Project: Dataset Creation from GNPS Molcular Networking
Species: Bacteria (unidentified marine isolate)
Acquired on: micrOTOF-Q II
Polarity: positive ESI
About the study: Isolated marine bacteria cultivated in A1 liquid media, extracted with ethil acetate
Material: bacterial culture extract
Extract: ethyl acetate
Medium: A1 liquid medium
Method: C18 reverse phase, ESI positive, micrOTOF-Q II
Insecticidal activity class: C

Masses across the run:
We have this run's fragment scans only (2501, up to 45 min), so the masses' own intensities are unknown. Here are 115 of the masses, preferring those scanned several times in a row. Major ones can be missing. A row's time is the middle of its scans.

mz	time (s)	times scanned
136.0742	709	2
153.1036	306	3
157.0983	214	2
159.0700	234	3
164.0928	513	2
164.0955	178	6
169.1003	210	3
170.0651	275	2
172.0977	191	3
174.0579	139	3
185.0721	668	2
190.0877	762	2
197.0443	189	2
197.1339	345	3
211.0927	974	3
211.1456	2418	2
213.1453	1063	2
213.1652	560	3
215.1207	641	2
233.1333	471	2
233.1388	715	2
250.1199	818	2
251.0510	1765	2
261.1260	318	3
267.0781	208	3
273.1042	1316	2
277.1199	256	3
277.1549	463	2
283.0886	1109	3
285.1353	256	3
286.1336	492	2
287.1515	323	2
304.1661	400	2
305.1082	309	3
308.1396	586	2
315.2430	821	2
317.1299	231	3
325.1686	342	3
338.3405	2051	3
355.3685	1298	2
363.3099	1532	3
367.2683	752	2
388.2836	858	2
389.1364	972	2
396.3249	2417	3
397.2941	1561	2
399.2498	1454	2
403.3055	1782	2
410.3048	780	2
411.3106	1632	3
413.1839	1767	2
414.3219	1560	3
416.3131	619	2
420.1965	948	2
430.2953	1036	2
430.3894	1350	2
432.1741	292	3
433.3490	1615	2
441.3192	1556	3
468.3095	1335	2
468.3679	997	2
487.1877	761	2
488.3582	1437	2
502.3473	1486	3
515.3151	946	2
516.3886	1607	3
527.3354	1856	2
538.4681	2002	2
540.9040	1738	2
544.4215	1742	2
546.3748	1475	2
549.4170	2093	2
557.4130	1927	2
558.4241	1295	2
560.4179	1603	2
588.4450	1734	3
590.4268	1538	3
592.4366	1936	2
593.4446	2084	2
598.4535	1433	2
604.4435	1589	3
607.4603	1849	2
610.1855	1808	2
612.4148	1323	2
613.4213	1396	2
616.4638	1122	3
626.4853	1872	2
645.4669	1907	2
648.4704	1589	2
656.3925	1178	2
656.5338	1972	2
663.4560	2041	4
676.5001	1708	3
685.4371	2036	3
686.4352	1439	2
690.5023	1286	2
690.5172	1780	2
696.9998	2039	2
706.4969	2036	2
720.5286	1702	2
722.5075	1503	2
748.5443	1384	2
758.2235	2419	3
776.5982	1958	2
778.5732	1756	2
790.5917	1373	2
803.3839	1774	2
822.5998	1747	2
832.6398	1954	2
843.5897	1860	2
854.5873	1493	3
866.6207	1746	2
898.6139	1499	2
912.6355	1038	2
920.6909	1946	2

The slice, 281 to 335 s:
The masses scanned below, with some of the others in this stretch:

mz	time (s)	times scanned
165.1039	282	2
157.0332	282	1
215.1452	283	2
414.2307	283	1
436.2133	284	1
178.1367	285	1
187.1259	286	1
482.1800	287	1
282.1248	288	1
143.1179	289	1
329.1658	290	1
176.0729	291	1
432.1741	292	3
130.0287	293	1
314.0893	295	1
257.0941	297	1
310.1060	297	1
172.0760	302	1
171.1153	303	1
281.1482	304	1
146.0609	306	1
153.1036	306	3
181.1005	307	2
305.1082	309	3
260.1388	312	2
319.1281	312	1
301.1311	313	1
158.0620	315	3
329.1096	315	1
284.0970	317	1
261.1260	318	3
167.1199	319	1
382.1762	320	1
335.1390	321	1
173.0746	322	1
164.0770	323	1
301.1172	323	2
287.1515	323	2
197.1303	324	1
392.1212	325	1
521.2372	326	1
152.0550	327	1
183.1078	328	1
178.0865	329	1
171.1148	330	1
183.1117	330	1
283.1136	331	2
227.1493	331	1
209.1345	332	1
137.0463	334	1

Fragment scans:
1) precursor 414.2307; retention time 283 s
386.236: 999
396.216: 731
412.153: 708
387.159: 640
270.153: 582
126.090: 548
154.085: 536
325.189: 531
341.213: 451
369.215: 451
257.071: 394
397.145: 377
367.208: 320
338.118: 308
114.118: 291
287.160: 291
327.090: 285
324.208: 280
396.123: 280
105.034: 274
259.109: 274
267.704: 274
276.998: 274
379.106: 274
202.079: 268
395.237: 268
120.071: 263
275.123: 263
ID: Mass differences fit H2O to 396.216, CO to 386.236. Formula: undetermined. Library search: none.

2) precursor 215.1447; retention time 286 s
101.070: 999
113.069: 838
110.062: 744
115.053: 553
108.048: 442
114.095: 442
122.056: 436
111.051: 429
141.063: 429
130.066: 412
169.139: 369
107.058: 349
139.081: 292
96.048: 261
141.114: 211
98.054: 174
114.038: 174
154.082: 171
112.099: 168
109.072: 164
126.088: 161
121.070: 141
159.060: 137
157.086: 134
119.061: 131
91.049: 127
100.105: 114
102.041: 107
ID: Mass differences fit CH2O2 to 169.139. Formula: undetermined. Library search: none.

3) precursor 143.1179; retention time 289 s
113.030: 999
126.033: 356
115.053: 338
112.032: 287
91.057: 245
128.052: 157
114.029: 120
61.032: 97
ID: Best ion formula, uncertain: C7H15N2O+. A better scan would help confirm this. Some main peaks are unassigned, so the spectrum may be mixed.

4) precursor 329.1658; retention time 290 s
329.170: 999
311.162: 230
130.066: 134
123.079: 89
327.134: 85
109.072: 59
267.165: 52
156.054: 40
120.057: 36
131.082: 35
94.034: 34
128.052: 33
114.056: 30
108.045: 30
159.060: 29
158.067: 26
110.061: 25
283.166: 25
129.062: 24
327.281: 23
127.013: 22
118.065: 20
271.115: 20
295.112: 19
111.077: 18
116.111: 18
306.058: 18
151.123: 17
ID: Fragments with one fitting formula: 151.123 C9H15N2+, 114.056 C5H8NO2+. Formula: undetermined. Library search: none.

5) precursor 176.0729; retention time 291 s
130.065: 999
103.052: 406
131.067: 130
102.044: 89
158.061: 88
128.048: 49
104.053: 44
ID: Likely formula C10H9NO2 ([M+H]+, ion C10H10NO2+). A better scan would help confirm this.
Peak formulas, by exact mass:
- 130.065 C9H8N+ (loss of CH2O2)
- 128.048 C9H6N+ (loss of CH4O2)
- 103.052 C8H7+ (loss of C2H3NO2)

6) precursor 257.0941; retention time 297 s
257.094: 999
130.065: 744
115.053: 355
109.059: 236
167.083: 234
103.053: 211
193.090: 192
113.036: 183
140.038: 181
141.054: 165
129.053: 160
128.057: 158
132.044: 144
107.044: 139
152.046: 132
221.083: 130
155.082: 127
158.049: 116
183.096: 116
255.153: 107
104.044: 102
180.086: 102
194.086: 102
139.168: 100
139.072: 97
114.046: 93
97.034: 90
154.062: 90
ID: Tentative formulas, best first: C11H17N2O3S+, score 0.10. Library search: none.

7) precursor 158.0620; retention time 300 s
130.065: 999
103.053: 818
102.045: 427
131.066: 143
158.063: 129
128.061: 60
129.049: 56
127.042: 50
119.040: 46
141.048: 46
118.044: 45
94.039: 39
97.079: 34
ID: Mass differences fit CO to 130.065. Tentative formulas, best first: C10H8NO+, score 0.58. Assuming C10H8NO+: fragments: 130.065 C9H8N+, 103.053 C8H7+. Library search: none.

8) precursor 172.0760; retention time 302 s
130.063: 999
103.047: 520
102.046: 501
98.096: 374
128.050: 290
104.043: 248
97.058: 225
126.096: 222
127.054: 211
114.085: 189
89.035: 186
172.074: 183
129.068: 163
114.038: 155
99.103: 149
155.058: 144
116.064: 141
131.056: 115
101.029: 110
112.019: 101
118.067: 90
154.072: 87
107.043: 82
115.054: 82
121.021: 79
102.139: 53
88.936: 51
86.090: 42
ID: Mass differences fit CH3NO to 127.054. Fragments with one fitting formula: 127.054 C10H7+, 98.096 C6H12N+. Formula: undetermined. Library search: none.

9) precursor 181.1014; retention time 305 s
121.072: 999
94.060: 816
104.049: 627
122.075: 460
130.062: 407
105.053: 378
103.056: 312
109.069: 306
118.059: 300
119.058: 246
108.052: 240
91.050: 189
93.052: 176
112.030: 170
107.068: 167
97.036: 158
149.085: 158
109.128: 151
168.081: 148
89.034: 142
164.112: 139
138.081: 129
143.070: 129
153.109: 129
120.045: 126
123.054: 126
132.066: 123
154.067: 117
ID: Formula: undetermined. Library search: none.

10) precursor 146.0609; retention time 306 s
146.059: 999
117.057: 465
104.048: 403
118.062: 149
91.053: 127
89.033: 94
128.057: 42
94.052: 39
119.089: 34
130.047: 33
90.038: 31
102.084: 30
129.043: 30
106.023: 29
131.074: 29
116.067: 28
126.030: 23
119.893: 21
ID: Ion formula C9H8NO+; adduct and structure open.
Peak formulas, by exact mass:
- 146.059 C9H8NO+ (precursor)
- 104.048 C7H6N+ (loss of C2H2O)
- 91.053 C7H7+ (loss of C2HNO)

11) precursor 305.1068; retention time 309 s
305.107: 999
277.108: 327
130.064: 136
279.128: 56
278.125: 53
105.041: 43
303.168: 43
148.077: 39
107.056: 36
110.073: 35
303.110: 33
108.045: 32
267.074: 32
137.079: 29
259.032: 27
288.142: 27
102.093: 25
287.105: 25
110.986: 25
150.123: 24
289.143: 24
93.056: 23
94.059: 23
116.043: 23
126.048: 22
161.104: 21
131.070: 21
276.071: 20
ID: Mass differences fit CO to 277.108. Tentative formulas, best first: C14H17N4O2S+, score 0.12. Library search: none.

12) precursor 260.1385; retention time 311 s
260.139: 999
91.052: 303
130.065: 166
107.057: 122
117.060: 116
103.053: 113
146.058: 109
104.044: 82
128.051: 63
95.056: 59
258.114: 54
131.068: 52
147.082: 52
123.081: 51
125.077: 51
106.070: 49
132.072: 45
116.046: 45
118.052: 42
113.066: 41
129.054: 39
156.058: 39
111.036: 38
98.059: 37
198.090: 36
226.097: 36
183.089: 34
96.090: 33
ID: Formula: undetermined. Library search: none.

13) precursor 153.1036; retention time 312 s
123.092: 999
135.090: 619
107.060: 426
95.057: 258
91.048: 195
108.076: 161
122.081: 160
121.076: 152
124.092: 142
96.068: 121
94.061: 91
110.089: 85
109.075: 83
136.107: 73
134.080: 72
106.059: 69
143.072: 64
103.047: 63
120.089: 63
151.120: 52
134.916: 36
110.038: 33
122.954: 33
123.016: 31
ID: Likely formula C8H12N2O ([M+H]+, ion C8H13N2O+).
Peak formulas, by exact mass:
- 135.090 C8H11N2+ (loss of H2O)
- 123.092 C7H11N2+ (loss of CH2O)
- 121.076 C7H9N2+ (loss of CH4O)
- 109.075 C6H9N2+ (loss of C2H4O)
- 107.060 C6H7N2+ (loss of C2H6O)

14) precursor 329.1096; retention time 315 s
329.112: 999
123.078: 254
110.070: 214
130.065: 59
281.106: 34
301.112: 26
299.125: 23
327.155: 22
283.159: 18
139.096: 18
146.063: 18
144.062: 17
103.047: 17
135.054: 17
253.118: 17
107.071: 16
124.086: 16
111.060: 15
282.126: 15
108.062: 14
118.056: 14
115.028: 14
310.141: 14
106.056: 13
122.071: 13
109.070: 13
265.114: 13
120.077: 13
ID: Best ion formula, uncertain: C15H18N2NaO5+. This ion alone may not settle the call.
Peak formulas, by exact mass:
- 329.112 C15H18N2NaO5+ (precursor)
- 301.112 C14H18N2NaO4+ (loss of CO)
- 144.062 C4H11NNaO3+
- 130.065 C9H8N+
- 120.077 C6H11NNa+
- 107.071 C4H11O3+

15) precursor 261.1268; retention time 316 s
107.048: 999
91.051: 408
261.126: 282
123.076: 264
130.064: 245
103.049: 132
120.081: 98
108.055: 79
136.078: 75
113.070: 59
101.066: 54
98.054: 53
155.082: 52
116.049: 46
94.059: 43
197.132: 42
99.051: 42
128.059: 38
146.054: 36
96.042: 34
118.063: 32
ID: [M+H]+ of C14H16N2O3; probably cyclo(tyrosyl-prolyl), O=C1NC(Cc2ccc(O)cc2)C(=O)N2CCCC12 or a near isomer.
Peak formulas, by exact mass:
- 155.082 C7H11N2O2+
- 130.064 C9H8N+
- 123.076 C3H11N2O3+
- 120.081 C8H10N+
- 116.049 C8H6N+
- 113.070 C5H9N2O+
- 107.048 C7H7O+
- 103.049 C3H7N2O2+
- 91.051 C2H7N2O2+

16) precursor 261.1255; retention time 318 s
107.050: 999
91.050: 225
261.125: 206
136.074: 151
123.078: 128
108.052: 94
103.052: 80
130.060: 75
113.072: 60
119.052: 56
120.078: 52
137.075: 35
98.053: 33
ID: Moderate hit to cyclo(tyrosyl-prolyl), O=C1C(Cc2ccc(O)cc2)N=C(O)C2CCCN12; C14H16N2O3 as [M+H]+. The formula is firmer than the structure.
Peak formulas, by exact mass:
- 261.125 C14H17N2O3+ (precursor)
- 136.074 C8H10NO+
- 113.072 C5H9N2O+
- 107.050 C7H7O+
- 91.050 C2H7N2O2+

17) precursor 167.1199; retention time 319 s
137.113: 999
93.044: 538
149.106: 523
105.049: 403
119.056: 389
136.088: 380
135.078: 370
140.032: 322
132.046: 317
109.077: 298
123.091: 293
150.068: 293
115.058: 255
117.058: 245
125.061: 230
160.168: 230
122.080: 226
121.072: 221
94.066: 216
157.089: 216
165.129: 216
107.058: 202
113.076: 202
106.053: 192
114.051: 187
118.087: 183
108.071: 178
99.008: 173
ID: Fragments with one fitting formula: 109.077 C6H9N2+, 94.066 C6H8N+. Formula: undetermined. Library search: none.

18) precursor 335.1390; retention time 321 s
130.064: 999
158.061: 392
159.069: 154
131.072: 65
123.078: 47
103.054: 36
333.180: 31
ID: Best ion formula, uncertain: C20H19N2O3+.
Peak formulas, by exact mass:
- 158.061 C10H8NO+
- 130.064 C9H8N+

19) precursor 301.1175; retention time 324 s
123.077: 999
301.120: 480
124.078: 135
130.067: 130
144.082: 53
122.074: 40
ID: [M+Na]+ of C14H18N2O4; best candidate, uncertain: alpha-ribazole, Cc1cc2ncn(C3OC(CO)C(O)C3O)c2cc1C. This ion alone may not settle the call.

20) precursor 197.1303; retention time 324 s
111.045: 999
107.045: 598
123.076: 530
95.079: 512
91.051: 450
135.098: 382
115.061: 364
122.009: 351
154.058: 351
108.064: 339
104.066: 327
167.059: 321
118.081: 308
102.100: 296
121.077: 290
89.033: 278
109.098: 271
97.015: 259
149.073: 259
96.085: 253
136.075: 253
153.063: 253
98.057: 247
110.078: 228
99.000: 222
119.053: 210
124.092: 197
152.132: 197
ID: Formula: undetermined. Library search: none.

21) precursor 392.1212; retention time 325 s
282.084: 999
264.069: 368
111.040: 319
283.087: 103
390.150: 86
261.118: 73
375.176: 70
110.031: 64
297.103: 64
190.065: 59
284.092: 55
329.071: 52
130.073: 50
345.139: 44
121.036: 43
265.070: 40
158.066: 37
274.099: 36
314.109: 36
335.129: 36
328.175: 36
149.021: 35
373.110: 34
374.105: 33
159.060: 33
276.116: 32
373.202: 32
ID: Tentative formulas, best first: C16H21F3N3O3S+, score 0.21. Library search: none.

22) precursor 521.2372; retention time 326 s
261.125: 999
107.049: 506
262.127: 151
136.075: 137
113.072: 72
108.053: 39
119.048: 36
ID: Ion formula C28H33N4O6+; adduct and structure open. A better scan would help confirm this.
Peak formulas, by exact mass:
- 136.075 C8H10NO+
- 113.072 C5H9N2O+
- 107.049 C7H7O+

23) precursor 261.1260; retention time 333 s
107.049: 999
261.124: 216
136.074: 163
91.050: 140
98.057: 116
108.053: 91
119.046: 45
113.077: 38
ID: [M+H]+ of C14H16N2O3: cyclo(tyrosyl-prolyl), O=C1NC(Cc2ccc(O)cc2)C(=O)N2CCCC12, or an isomer much like it.
Peak formulas, by exact mass:
- 261.124 C14H17N2O3+ (precursor)
- 136.074 C8H10NO+
- 119.046 C3H7N2O3+
- 107.049 C7H7O+
- 91.050 C2H7N2O2+

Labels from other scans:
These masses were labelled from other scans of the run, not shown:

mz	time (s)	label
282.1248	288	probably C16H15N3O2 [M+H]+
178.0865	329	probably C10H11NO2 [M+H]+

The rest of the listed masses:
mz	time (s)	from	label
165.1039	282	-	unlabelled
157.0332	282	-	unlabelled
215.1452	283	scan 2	unlabelled
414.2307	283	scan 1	unlabelled
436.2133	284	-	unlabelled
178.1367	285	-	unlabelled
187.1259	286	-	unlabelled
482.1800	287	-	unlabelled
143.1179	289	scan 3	tentatively C7H15N2O+ (the spectrum may be mixed)
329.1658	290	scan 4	unlabelled
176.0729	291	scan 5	probably C10H9NO2 [M+H]+
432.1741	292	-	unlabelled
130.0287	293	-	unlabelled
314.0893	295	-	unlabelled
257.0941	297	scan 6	unlabelled
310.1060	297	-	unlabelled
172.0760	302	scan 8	unlabelled
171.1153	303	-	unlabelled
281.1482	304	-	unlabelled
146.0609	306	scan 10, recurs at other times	C9H8NO+ (perhaps background, or a peak's tail)
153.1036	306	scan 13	probably C8H12N2O [M+H]+
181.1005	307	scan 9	unlabelled
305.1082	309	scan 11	unlabelled
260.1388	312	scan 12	unlabelled
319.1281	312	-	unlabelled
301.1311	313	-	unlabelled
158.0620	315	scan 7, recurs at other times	unlabelled (perhaps background, or a peak's tail)
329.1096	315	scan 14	tentatively C15H18N2NaO5+
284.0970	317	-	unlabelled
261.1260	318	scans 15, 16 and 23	likely cyclo(tyrosyl-prolyl) or an isomer, C14H16N2O3 [M+H]+
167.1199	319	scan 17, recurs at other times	unlabelled (perhaps background, or a peak's tail)
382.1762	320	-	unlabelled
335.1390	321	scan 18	tentatively C20H19N2O3+
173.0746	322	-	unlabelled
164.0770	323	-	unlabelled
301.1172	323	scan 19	tentatively alpha-ribazole, C14H18N2O4 [M+Na]+
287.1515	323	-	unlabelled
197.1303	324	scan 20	unlabelled
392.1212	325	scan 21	unlabelled
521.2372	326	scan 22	probably C28H33N4O6+
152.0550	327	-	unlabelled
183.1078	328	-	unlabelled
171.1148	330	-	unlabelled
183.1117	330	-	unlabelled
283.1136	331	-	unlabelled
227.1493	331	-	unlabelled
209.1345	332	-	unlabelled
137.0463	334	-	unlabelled